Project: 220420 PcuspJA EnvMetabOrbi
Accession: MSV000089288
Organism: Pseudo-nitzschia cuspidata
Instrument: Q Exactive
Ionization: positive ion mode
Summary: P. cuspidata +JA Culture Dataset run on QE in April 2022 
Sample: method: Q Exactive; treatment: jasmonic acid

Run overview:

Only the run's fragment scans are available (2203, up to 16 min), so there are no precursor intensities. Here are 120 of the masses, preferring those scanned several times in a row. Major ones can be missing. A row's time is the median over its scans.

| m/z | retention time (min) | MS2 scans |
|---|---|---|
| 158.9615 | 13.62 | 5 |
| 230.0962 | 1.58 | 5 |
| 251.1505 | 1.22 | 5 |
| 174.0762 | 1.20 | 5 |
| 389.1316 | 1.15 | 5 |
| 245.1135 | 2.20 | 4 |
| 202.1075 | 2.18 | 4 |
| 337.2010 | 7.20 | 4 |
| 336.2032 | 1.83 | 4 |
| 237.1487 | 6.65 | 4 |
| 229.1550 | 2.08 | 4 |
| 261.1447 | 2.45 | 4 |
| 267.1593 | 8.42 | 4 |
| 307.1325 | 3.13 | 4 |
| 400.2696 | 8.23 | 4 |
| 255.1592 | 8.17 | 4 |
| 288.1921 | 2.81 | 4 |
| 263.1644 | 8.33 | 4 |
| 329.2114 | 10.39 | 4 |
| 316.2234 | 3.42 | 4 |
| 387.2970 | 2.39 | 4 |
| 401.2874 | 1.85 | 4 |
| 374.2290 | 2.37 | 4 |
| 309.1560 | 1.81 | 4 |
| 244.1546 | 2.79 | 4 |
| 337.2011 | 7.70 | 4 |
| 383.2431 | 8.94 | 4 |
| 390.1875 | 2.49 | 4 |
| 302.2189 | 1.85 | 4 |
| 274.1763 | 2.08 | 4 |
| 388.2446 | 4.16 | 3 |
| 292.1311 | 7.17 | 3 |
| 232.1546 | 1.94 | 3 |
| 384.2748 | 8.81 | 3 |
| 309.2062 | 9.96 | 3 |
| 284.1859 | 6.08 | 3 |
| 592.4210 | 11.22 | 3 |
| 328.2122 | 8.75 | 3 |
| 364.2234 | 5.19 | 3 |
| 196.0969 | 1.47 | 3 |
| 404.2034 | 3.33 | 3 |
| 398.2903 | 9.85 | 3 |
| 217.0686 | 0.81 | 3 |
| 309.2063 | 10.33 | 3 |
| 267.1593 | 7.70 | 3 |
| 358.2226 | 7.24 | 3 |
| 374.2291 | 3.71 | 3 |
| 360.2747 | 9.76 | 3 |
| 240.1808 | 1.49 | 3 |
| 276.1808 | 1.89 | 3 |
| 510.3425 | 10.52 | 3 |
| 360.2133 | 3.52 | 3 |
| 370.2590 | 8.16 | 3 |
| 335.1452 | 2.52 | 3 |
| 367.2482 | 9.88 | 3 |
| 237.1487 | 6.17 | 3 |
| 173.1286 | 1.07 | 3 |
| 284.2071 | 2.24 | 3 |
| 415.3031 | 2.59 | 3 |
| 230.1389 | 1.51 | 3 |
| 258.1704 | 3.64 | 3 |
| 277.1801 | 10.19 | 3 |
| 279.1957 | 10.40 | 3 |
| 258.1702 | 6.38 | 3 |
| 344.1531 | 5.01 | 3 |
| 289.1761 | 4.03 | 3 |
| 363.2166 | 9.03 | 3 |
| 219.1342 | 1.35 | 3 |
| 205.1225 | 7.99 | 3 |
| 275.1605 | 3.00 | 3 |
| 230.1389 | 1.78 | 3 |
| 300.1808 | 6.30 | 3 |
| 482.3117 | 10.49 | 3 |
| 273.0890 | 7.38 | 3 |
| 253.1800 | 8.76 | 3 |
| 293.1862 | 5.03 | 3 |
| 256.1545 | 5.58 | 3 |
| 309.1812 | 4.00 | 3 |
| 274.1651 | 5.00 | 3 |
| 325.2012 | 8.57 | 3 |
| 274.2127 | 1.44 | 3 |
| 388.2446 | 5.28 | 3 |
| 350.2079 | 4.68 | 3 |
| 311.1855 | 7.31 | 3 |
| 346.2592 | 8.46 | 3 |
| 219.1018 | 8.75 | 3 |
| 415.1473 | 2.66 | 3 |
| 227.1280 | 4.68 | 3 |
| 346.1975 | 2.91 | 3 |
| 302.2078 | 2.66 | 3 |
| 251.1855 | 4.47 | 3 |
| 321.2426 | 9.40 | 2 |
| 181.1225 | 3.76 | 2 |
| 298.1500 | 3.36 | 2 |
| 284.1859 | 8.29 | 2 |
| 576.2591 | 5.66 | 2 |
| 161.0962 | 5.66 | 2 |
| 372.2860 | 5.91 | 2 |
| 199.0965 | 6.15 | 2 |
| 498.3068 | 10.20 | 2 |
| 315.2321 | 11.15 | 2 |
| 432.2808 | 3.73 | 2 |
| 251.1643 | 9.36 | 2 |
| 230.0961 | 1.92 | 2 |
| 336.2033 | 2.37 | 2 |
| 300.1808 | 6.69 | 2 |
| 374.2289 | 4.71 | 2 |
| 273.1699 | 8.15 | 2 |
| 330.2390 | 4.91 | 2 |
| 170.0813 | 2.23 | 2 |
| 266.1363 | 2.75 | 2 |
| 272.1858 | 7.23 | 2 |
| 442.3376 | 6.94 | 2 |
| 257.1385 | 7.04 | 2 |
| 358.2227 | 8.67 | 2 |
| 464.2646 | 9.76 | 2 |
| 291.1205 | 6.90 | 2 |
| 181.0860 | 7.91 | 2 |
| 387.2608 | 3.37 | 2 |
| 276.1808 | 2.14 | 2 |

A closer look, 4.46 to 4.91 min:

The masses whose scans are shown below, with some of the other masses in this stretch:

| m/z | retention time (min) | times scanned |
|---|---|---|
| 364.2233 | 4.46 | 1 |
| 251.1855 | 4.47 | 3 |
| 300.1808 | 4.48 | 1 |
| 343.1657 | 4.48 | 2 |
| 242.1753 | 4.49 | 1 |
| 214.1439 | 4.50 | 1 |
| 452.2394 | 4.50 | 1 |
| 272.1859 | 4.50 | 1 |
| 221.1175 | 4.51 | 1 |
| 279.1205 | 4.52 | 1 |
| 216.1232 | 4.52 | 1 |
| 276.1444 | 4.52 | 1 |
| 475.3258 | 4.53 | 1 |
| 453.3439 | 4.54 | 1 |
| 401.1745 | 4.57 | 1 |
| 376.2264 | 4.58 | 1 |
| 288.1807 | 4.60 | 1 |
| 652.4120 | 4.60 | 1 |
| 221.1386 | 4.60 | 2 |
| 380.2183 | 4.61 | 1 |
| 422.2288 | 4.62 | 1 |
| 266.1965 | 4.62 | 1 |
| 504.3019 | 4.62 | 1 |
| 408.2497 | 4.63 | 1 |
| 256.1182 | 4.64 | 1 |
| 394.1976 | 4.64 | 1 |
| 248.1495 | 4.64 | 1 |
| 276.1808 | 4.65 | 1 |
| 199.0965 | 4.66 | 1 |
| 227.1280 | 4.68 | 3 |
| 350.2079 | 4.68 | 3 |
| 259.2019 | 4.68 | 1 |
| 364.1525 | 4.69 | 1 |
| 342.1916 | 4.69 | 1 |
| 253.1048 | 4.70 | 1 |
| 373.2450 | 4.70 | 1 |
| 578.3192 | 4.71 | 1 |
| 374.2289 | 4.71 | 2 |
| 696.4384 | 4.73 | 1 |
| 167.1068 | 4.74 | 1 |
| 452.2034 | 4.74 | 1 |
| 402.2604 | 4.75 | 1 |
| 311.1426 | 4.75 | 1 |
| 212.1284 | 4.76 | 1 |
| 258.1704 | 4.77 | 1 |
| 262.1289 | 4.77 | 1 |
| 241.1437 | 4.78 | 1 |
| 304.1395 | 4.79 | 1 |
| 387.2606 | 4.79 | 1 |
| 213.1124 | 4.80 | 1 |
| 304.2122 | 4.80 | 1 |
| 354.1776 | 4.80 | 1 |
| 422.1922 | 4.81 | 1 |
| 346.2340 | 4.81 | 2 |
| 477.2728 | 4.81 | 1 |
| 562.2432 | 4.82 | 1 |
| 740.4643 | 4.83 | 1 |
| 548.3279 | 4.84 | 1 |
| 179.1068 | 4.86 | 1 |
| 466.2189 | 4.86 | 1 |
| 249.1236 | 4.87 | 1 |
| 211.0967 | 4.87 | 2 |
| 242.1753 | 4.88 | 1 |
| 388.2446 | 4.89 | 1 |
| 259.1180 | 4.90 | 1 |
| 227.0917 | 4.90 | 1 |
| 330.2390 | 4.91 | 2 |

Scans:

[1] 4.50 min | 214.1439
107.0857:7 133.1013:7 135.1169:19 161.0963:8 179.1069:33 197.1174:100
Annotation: Likely Loliolide, CC1(C)CC(O)CC2(C)OC(=O)C=C12 (C11H16O3, [M+NH4]+). Confidence 0.77.
Chance of each structure for C11H16O3 [M+NH4]+: Loliolide, CC1(C)CC(O)CC2(C)OC(=O)C=C12: 77%; 8-hydroxy-5,5-dimethyl-4-oxatricyclo[5.2.1.02,6]decan-3-one, CC1(C)OC(=O)C2C3CC(O)C(C3)C21: 7%; not listed: 16%
Fragment ions: 107.0857 C8H11+; 135.1169 C10H15+; 161.0963 C11H13O+; 179.1069 C11H15O2+; 197.1174 C11H17O3+

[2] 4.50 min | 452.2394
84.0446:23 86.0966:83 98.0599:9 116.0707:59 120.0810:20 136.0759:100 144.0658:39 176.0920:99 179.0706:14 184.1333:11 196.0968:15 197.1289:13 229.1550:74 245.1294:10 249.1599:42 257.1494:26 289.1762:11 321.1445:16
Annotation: Ion C22H34N3O7+, likely [M+H]+ of C22H33N3O7; structure open. Confidence 0.99. Class: Polypeptides.
Fragment ions: 84.0446 C4H6NO+; 86.0966 C5H12N+; 98.0599 C5H8NO+; 116.0707 C5H10NO2+; 120.0810 C8H10N+; 136.0759 C8H10NO+; 144.0658 C6H10NO3+; 176.0920 C7H14NO4+; 179.0706 C10H11O3+; 184.1333 C10H18NO2+; 196.0968 C10H14NO3+; 197.1289 C10H17N2O2+; 229.1550 C11H21N2O3+; 245.1294 C14H17N2O2+; 249.1599 C14H21N2O2+; 257.1494 C12H21N2O4+; 289.1762 C13H25N2O5+; 321.1445 C16H21N2O5+

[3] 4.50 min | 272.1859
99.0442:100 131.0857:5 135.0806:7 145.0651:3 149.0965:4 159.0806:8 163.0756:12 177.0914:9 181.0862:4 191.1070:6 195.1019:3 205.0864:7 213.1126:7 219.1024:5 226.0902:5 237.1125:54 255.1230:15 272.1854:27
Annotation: The ion is C14H26NO4+. Confidence 0.96.
Fragment ions: 99.0442 C5H7O2+; 131.0857 C10H11+; 135.0806 C9H11O+; 159.0806 C11H11O+; 177.0914 C11H13O2+; 191.1070 C12H15O2+; 213.1126 C11H17O4+; 272.1854 precursor

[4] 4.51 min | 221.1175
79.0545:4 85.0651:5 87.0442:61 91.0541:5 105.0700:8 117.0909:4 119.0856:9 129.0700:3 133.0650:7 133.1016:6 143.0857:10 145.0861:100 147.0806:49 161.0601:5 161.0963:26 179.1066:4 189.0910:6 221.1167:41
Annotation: The ion is C13H17O3+. Confidence 0.99.
Fragment ions: 79.0545 C6H7+; 85.0651 C5H9O+; 87.0442 C4H7O2+; 91.0541 C7H7+; 105.0700 C8H9+; 117.0909 C6H13O2+; 119.0856 C9H11+; 133.0650 C9H9O+; 143.0857 C11H11+; 145.0861 C7H13O3+; 147.0806 C10H11O+; 161.0601 C10H9O2+; 161.0963 C11H13O+; 189.0910 C12H13O2+; 221.1167 precursor

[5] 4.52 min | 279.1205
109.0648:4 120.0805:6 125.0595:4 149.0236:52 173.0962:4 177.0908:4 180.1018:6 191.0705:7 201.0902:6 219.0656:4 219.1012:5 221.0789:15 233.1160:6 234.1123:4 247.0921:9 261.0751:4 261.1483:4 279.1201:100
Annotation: Neutral losses: CH2O2 to 233.1160. Low-mass fragments fit 125.0595 C7H9O2+, 120.0805 C8H10N+, 109.0648 C7H9O+. No formula scored well. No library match.

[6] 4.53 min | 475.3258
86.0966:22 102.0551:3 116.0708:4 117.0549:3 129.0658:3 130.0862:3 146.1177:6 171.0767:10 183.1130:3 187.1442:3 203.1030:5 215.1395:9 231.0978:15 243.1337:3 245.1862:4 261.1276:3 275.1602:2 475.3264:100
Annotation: Tentatively O=C1CCCCC(=O)NCCCCCCNC(=O)CCCCC(=O)NCCCCCCN1 (C24H44N4O4, [M+Na]+). Confidence 0.63. Class: Lactams. This ion alone may not settle the call.
Fragment ions: 86.0966 C5H12N+; 102.0551 C4H8NO2+; 116.0708 C5H10NO2+; 117.0549 C5H9O3+; 129.0658 C5H9N2O2+; 130.0862 C6H12NO2+; 146.1177 C7H16NO2+; 171.0767 C7H11N2O3+; 183.1130 C9H15N2O2+; 187.1442 C9H19N2O2+; 203.1030 C8H15N2O4+; 215.1395 C10H19N2O3+; 231.0978 C10H14N3NaO2+•; 243.1337 C11H19N2O4+; 245.1862 C12H25N2O3+; 261.1276 C19H17O+; 275.1602 C13H22N3NaO2+•; 475.3264 precursor

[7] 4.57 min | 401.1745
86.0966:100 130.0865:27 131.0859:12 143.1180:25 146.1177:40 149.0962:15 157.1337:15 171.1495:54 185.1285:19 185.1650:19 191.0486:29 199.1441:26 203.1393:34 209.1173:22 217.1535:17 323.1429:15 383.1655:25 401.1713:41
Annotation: Ion C18H29N2O6S+, likely [M+H]+ of C18H28N2O6S; structure open. Confidence 0.86.
Fragment ions: 86.0966 C5H12N+; 130.0865 C6H12NO2+; 131.0859 C10H11+; 143.1180 C7H15N2O+; 146.1177 C7H16NO2+; 149.0962 C10H13O+; 157.1337 C8H17N2O+; 171.1495 C9H19N2O+; 185.1285 C9H17N2O2+; 185.1650 C10H21N2O+; 199.1441 C10H19N2O2+; 203.1393 C9H19N2O3+; 209.1173 C12H17O3+; 323.1429 C16H23N2O3S+; 401.1713 precursor

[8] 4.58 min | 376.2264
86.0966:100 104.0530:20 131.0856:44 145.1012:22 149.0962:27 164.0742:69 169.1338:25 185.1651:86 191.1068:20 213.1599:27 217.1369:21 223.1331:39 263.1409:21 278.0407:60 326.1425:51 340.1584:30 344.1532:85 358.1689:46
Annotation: Low-mass fragments fit 169.1338 C9H17N2O+, 149.0962 C10H13O+, 145.1012 C11H13+, 131.0856 C10H11+, 86.0966 C5H12N+. Often a marker: 86.0966 (leucine or isoleucine immonium); isomers are possible. No formula scored well. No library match.

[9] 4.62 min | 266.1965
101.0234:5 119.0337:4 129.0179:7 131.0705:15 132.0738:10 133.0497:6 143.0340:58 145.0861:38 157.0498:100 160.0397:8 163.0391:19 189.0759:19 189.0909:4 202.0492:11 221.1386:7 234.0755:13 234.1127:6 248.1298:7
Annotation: No formula scored well. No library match.

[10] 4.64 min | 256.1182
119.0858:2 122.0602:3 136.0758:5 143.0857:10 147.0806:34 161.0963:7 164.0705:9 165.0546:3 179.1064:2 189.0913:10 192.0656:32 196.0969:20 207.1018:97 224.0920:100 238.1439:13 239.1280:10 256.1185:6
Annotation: Likely calcium adduct ion: CaC9H23NO3Na+. Confidence 0.58.

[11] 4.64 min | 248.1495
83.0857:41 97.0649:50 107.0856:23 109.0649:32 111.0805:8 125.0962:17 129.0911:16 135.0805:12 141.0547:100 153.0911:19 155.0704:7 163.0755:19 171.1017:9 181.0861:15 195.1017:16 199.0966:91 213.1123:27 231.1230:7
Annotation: Ion C11H22NO5+, likely [M+NH4]+ of C11H18O5; structure open. Confidence 0.98.
Fragment ions: 83.0857 C6H11+; 97.0649 C6H9O+; 107.0856 C8H11+; 109.0649 C7H9O+; 111.0805 C7H11O+; 125.0962 C8H13O+; 129.0911 C7H13O2+; 135.0805 C9H11O+; 153.0911 C9H13O2+; 155.0704 C8H11O3+; 163.0755 C10H11O2+; 171.1017 C9H15O3+; 181.0861 C10H13O3+; 195.1017 C11H15O3+; 199.0966 C10H15O4+; 213.1123 C11H17O4+; 231.1230 C11H19O5+

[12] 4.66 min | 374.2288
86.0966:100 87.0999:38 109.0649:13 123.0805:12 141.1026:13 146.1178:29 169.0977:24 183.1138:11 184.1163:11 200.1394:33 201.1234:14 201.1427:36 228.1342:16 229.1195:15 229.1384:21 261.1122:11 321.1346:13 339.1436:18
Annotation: Ion formula probably C17H32N3O6+. Confidence 0.54.
Fragment ions: 86.0966 C5H12N+; 109.0649 C7H9O+; 141.1026 C7H13N2O+; 146.1178 C7H16NO2+; 169.0977 C8H13N2O2+; 183.1138 C9H15N2O2+; 200.1394 C9H18N3O2+; 201.1234 C9H17N2O3+; 228.1342 C10H18N3O3+; 229.1195 C10H17N2O4+

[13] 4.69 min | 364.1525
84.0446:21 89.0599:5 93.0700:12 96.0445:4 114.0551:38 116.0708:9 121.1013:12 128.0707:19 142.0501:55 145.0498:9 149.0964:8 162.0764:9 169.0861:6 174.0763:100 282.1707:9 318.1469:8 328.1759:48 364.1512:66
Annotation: Neutral losses: HCl to 328.1759. Low-mass fragments fit 174.0763 C7H12NO4+, 169.0861 C9H13O3+, 162.0764 C6H12NO4+, 149.0964 C10H13O+, 145.0498 C6H9O4+, 142.0501 C6H8NO3+, 128.0707 C6H10NO2+, 116.0708 C5H10NO2+, 114.0551 C5H8NO2+, 93.0700 C7H9+, 84.0446 C4H6NO+. Often a marker: 84.0446 (glutamate or glutamine fragment); isomers are possible. Formula candidates: C16H27ClNO6+, score 0.15. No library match.

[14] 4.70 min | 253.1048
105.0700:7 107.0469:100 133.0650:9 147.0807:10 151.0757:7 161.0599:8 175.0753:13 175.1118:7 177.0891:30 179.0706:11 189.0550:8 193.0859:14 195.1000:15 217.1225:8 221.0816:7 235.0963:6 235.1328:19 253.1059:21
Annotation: Comes out with scan 11, and together they fit one molecule, C11H18O5, as [M+NH4]+ there and [M+Na]+ here. The ion is then C11H18NaO5+.
Fragment ions: 105.0700 C8H9+; 107.0469 C5H8NaO+; 133.0650 C9H9O+; 147.0807 C10H11O+; 151.0757 C9H11O2+; 161.0599 C10H9O2+; 175.0753 C11H11O2+; 177.0891 C9H14NaO2+; 179.0706 C10H11O3+; 193.0859 C11H13O3+; 195.1000 C9H16NaO3+; 253.1059 precursor

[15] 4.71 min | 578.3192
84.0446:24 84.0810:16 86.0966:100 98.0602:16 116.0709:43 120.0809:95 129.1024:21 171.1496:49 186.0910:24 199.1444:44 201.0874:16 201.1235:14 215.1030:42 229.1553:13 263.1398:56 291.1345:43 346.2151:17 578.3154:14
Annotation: Formula candidates: C28H44N5O8+, score 0.64. Top candidate: [M+H]+ of C28H43N5O8. Under C28H44N5O8+: assigned product ions: 291.1345 C15H19N2O4+, 263.1398 C14H19N2O3+, 229.1553 C11H21N2O3+, 215.1030 C9H15N2O4+, 201.1235 C9H17N2O3+, 201.0874 C8H13N2O4+, 199.1444 C10H19N2O2+, 186.0910 C12H12NO+, 171.1496 C9H19N2O+, 129.1024 C6H13N2O+, 120.0809 C8H10N+, 116.0709 C5H10NO2+, 98.0602 C5H8NO+, 86.0966 C5H12N+, 84.0810 C5H10N+, 84.0446 C4H6NO+. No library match.

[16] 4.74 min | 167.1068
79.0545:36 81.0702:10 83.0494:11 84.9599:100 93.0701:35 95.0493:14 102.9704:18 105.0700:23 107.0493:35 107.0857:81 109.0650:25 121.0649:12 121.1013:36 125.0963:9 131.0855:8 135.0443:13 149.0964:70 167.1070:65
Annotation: The ion is C10H15O2+. Confidence 1.00.
Fragment ions: 79.0545 C6H7+; 81.0702 C6H9+; 83.0494 C5H7O+; 93.0701 C7H9+; 95.0493 C6H7O+; 105.0700 C8H9+; 107.0493 C7H7O+; 107.0857 C8H11+; 109.0650 C7H9O+; 121.0649 C8H9O+; 125.0963 C8H13O+; 131.0855 C10H11+; 149.0964 C10H13O+; 167.1070 precursor

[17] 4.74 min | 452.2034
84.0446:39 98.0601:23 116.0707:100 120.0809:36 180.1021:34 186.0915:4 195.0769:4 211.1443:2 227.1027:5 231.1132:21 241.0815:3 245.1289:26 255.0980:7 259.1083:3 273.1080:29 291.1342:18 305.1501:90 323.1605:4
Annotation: Ion formula probably C21H30N3O8+. Confidence 0.55.
Fragment ions: 84.0446 C4H6NO+; 98.0601 C5H8NO+; 116.0707 C5H10NO2+; 120.0809 C8H10N+; 180.1021 C10H14NO2+; 186.0915 C12H12NO+; 227.1027 C10H15N2O4+; 231.1132 C13H15N2O2+; 245.1289 C14H17N2O2+; 255.0980 C11H15N2O5+; 273.1080 C11H17N2O6+; 291.1342 C15H19N2O4+; 305.1501 C16H21N2O4+; 323.1605 C16H23N2O5+

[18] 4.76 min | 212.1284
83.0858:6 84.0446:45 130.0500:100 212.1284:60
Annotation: The ion is C11H18NO3+. Confidence 0.99. Class: Carboxylic acids and derivatives.
Chance of each structure for C11H17NO3 [M+H]+: 1-cyclohexyl-5-oxopyrrolidine-2-carboxylic acid, O=C(O)C1CCC(=O)N1C1CCCCC1: 10%; cyclohexyl (2S)-5-oxopyrrolidine-2-carboxylate, O=C1CCC(C(=O)OC2CCCCC2)N1: 6%; C=CCCCCOC(=O)C1CCC(=O)N1 (in silico): 4%; not listed: 80%
Fragment ions: 83.0858 C6H11+; 84.0446 C4H6NO+; 130.0500 C5H8NO3+; 212.1284 precursor

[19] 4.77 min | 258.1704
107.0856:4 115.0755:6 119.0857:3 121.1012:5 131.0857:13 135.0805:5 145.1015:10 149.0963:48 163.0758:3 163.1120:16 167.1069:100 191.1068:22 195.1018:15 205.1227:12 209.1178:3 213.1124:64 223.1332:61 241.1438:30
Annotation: The ion is C13H24NO4+. Confidence 1.00.
Fragment ions: 107.0856 C8H11+; 115.0755 C6H11O2+; 131.0857 C10H11+; 135.0805 C9H11O+; 145.1015 C11H13+; 149.0963 C10H13O+; 163.1120 C11H15O+; 167.1069 C10H15O2+; 191.1068 C12H15O2+; 195.1018 C11H15O3+; 205.1227 C13H17O2+; 213.1124 C11H17O4+; 223.1332 C13H19O3+; 241.1438 C13H21O4+

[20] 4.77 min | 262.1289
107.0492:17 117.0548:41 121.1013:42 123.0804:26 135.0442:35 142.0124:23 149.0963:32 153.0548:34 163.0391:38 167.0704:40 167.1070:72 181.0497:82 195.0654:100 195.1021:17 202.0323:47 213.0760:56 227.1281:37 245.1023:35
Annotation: Ion C11H20NO6+, likely [M+NH4]+ of C11H16O6; structure open. Confidence 1.00.
Fragment ions: 107.0492 C7H7O+; 117.0548 C5H9O3+; 135.0442 C8H7O2+; 149.0963 C10H13O+; 153.0548 C8H9O3+; 163.0391 C9H7O3+; 167.0704 C9H11O3+; 167.1070 C10H15O2+; 181.0497 C9H9O4+; 195.0654 C10H11O4+; 213.0760 C10H13O5+; 245.1023 C11H17O6+

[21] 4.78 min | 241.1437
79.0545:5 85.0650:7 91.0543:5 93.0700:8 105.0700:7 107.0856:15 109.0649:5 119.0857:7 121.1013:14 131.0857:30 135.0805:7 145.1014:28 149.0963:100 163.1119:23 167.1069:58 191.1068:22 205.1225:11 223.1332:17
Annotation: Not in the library, but it fragments like 12-hydroxyjasmonic acid (O=C(O)CC1CCC(=O)C1CC=CCCO) offset by +14.0157 = +CH2. Ion C13H21O4+, neutral C13H20O4. The scaffold is a hypothesis.
Fragment ions: 79.0545 C6H7+; 85.0650 C5H9O+; 91.0543 C7H7+; 93.0700 C7H9+; 105.0700 C8H9+; 107.0856 C8H11+; 109.0649 C7H9O+; 119.0857 C9H11+; 131.0857 C10H11+; 135.0805 C9H11O+; 145.1014 C11H13+; 149.0963 C10H13O+; 163.1119 C11H15O+; 167.1069 C10H15O2+; 191.1068 C12H15O2+; 205.1225 C13H17O2+; 223.1332 C13H19O3+

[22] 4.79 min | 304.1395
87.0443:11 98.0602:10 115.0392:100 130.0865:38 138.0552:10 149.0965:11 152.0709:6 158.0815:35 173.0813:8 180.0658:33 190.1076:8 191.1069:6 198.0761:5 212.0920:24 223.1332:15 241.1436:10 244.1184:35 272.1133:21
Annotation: The ion is C13H22NO7+. Confidence 0.99. Class: Carboxylic acids and derivatives.
Fragment ions: 87.0443 C4H7O2+; 98.0602 C5H8NO+; 115.0392 C5H7O3+; 130.0865 C6H12NO2+; 138.0552 C7H8NO2+; 149.0965 C10H13O+; 152.0709 C8H10NO2+; 158.0815 C7H12NO3+; 173.0813 C8H13O4+; 190.1076 C8H16NO4+; 191.1069 C12H15O2+; 198.0761 C9H12NO4+; 212.0920 C10H14NO4+; 244.1184 C11H18NO5+; 272.1133 C12H18NO6+

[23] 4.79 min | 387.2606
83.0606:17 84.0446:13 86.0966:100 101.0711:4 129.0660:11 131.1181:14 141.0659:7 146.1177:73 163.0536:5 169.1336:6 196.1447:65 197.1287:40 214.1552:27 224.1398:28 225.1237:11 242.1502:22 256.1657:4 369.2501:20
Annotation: Ion C18H35N4O5+, likely [M+H]+ of C18H34N4O5; structure open. Confidence 0.98.
Fragment ions: 83.0606 C4H7N2+; 84.0446 C4H6NO+; 86.0966 C5H12N+; 101.0711 C4H9N2O+; 129.0660 C5H9N2O2+; 131.1181 C6H15N2O+; 141.0659 C6H9N2O2+; 146.1177 C7H16NO2+; 163.0536 C13H7+; 169.1336 C9H17N2O+; 196.1447 C10H18N3O+; 197.1287 C10H17N2O2+; 214.1552 C10H20N3O2+; 224.1398 C11H18N3O2+; 225.1237 C11H17N2O3+; 242.1502 C11H20N3O3+; 369.2501 C18H33N4O4+

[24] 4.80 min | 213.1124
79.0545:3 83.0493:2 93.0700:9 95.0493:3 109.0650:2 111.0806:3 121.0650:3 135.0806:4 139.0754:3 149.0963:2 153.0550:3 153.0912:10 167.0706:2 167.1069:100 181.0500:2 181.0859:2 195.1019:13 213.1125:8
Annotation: The ion is C11H17O4+. Confidence 1.00.
Fragment ions: 93.0700 C7H9+; 153.0912 C9H13O2+; 167.1069 C10H15O2+; 195.1019 C11H15O3+; 213.1125 precursor

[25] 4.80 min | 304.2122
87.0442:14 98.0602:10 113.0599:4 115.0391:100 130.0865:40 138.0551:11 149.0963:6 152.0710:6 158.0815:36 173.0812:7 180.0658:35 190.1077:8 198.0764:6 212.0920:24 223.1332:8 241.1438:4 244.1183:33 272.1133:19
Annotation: Low-mass fragments fit 173.0812 C8H13O4+, 158.0815 C7H12NO3+, 130.0865 C6H12NO2+, 115.0391 C5H7O3+, 98.0602 C5H8NO+, 87.0442 C4H7O2+. Formula candidates: C15H30NO5+, score 0.24. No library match.

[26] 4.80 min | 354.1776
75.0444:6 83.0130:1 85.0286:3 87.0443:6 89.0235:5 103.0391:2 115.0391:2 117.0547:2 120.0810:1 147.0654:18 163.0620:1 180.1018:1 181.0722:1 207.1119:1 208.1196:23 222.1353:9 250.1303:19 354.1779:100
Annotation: Ion formula probably C15H24N5O5+. Confidence 0.53.
Fragment ions: 75.0444 C3H7O2+; 83.0130 C4H3O2+; 85.0286 C4H5O2+; 87.0443 C4H7O2+; 89.0235 C3H5O3+; 103.0391 C4H7O3+; 115.0391 C5H7O3+; 117.0547 C5H9O3+; 147.0654 C6H11O4+; 180.1018 C10H14NO2+; 181.0722 C7H9N4O2+; 208.1196 C9H14N5O+; 222.1353 C10H16N5O+; 250.1303 C11H16N5O2+; 354.1779 precursor

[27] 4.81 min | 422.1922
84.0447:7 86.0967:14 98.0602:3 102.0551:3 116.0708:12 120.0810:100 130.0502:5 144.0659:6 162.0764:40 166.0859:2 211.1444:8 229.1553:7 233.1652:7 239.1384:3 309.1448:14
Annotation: Ion C20H28N3O7+, likely [M+H]+ of C20H27N3O7; structure open. Confidence 0.87.
Fragment ions: 84.0447 C4H6NO+; 86.0967 C5H12N+; 116.0708 C5H10NO2+; 120.0810 C8H10N+; 130.0502 C5H8NO3+; 144.0659 C6H10NO3+; 162.0764 C6H12NO4+; 211.1444 C11H19N2O2+; 229.1553 C11H21N2O3+; 233.1652 C14H21N2O+; 309.1448 C15H21N2O5+

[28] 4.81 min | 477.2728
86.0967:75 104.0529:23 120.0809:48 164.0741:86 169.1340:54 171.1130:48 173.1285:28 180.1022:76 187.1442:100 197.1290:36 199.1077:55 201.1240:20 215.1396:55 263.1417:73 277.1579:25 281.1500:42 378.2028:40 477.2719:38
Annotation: Ion C21H41N4O6S+, likely [M+H]+ of C21H40N4O6S; structure open. Confidence 0.96.
Fragment ions: 86.0967 C5H12N+; 104.0529 C4H10NS+; 120.0809 C8H10N+; 164.0741 C6H14NO2S+; 169.1340 C9H17N2O+; 171.1130 C8H15N2O2+; 173.1285 C8H17N2O2+; 180.1022 C10H14NO2+; 187.1442 C9H19N2O2+; 197.1290 C10H17N2O2+; 199.1077 C9H15N2O3+; 201.1240 C9H17N2O3+; 215.1396 C10H19N2O3+; 277.1579 C12H25N2O3S+; 281.1500 C14H21N2O4+; 477.2719 precursor

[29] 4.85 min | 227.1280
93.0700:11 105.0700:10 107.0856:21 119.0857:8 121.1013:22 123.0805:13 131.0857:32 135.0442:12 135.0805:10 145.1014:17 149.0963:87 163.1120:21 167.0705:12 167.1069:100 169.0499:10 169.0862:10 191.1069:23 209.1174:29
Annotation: The ion is C12H19O4+. Confidence 1.00.
Fragment ions: 93.0700 C7H9+; 105.0700 C8H9+; 107.0856 C8H11+; 119.0857 C9H11+; 131.0857 C10H11+; 135.0805 C9H11O+; 145.1014 C11H13+; 149.0963 C10H13O+; 163.1120 C11H15O+; 167.0705 C9H11O3+; 167.1069 C10H15O2+; 169.0499 C8H9O4+; 169.0862 C9H13O3+; 191.1069 C12H15O2+; 209.1174 C12H17O3+

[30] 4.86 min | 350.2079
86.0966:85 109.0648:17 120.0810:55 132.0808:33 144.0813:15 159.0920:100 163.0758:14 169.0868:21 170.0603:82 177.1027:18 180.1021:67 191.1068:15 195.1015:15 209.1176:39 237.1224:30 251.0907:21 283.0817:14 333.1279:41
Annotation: Ion C18H28N3O4+, likely [M+H]+ of C18H27N3O4; structure open. A better scan would help confirm this. Confidence 0.87.
Fragment ions: 86.0966 C5H12N+; 109.0648 C7H9O+; 120.0810 C8H10N+; 132.0808 C9H10N+; 144.0813 C10H10N+; 159.0920 C10H11N2+; 163.0758 C10H11O2+; 169.0868 C9H13O3+; 170.0603 C11H8NO+; 177.1027 C10H13N2O+; 180.1021 C10H14NO2+; 191.1068 C12H15O2+; 195.1015 C11H15O3+; 209.1176 C12H17O3+; 251.0907 C11H13N3O4+•

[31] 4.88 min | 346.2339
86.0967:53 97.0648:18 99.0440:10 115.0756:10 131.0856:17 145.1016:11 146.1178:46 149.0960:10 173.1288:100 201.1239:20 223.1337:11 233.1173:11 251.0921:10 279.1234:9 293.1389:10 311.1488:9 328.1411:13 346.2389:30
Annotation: Ion C16H32N3O5+, likely [M+H]+ of C16H31N3O5; structure open. A better scan would help confirm this. Confidence 0.92.
Fragment ions: 86.0967 C5H12N+; 97.0648 C6H9O+; 99.0440 C5H7O2+; 115.0756 C6H11O2+; 131.0856 C10H11+; 145.1016 C11H13+; 146.1178 C7H16NO2+; 149.0960 C10H13O+; 173.1288 C8H17N2O2+; 201.1239 C9H17N2O3+; 223.1337 C13H19O3+

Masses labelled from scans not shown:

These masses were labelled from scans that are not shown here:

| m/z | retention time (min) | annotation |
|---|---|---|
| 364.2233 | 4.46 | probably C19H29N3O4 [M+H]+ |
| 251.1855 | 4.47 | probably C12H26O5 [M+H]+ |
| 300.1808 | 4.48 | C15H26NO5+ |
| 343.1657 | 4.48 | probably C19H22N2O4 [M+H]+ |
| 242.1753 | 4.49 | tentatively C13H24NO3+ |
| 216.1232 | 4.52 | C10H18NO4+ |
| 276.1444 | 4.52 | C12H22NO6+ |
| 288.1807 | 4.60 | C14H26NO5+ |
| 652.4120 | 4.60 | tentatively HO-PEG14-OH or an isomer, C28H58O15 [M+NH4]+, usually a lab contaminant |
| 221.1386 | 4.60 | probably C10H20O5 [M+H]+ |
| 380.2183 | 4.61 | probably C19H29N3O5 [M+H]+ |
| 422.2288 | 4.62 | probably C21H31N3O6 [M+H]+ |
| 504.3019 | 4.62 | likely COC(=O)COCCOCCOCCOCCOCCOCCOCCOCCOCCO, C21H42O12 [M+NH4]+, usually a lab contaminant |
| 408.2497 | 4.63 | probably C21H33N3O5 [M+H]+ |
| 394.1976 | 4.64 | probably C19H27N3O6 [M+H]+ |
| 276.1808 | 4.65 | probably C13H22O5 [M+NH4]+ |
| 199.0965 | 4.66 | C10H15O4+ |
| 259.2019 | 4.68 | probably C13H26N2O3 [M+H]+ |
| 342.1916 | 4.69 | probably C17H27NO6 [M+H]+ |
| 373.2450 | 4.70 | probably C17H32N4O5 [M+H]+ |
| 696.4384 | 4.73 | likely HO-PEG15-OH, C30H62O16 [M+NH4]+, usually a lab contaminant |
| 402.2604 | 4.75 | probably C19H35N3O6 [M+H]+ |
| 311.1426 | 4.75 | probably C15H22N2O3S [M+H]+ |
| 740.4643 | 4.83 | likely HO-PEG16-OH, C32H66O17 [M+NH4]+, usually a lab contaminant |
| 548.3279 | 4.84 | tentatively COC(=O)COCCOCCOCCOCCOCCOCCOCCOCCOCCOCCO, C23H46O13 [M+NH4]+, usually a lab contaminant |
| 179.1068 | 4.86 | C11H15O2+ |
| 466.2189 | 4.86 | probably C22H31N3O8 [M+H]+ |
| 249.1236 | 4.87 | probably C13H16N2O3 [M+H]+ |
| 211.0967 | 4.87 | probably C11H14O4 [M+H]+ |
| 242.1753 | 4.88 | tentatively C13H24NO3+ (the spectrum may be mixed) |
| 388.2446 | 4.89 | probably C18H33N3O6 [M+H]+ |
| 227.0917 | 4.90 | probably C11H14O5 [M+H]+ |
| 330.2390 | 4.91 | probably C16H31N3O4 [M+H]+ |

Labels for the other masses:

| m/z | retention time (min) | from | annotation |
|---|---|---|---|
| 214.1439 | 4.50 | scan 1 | likely Loliolide, C11H16O3 [M+NH4]+ |
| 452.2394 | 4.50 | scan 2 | probably C22H33N3O7 [M+H]+ |
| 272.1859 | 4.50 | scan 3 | C14H26NO4+ |
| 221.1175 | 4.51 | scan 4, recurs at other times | C13H17O3+ (perhaps background, or a peak's tail) |
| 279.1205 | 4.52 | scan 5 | unknown |
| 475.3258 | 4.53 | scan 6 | tentatively O=C1CCCCC(=O)NCCCCCCNC(=O)CCCCC(=O)NCCCCCCN1, C24H44N4O4 [M+Na]+, usually a lab contaminant |
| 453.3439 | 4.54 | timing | probably [M+H]+ of the molecule that gives 475.3258 (tentatively O=C1CCCCC(=O)NCCCCCCNC(=O)CCCCC(=O)NCCCCCCN1), usually a lab contaminant |
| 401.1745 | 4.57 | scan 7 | probably C18H28N2O6S [M+H]+ |
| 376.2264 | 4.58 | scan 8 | unknown |
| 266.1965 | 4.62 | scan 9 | unknown |
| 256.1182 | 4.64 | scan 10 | probably a calcium adduct ion |
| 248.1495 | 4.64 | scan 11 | probably C11H18O5 [M+NH4]+ |
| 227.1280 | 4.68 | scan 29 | C12H19O4+ |
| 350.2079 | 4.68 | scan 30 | probably C18H27N3O4 [M+H]+ |
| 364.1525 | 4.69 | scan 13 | unknown |
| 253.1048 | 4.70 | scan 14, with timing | probably [M+Na]+ of the molecule that gives 248.1495 (C11H18O5) |
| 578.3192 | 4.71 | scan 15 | unknown |
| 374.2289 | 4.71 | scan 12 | tentatively C17H32N3O6+ |
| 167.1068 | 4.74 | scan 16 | C10H15O2+ |
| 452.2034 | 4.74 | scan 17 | tentatively C21H30N3O8+ |
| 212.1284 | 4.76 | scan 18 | C11H18NO3+ |
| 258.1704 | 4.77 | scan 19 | C13H24NO4+ |
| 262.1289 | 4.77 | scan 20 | probably C11H16O6 [M+NH4]+ |
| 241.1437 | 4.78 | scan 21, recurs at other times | C13H21O4+ (perhaps background, or a peak's tail) |
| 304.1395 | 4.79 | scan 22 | C13H22NO7+ |
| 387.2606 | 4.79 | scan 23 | probably C18H34N4O5 [M+H]+ |
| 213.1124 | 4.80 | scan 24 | C11H17O4+ |
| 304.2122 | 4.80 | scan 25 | unknown |
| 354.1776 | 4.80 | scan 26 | tentatively C15H24N5O5+ |
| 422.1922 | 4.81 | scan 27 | probably C20H27N3O7 [M+H]+ |
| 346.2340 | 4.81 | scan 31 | probably C16H31N3O5 [M+H]+ |
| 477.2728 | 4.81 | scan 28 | probably C21H40N4O6S [M+H]+ |
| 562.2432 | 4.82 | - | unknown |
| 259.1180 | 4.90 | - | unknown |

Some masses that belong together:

- At 4.53 min, 2 masses probably come from one molecule, tentatively O=C1CCCCC(=O)NCCCCCCNC(=O)CCCCC(=O)NCCCCCCN1 (C24H44N4O4), usually a lab contaminant: 475.3258 [M+Na]+ and 453.3439 [M+H]+.
- At 4.64 min, 2 masses probably come from one molecule, C11H18O5: 248.1495 [M+NH4]+ and 253.1048 [M+Na]+.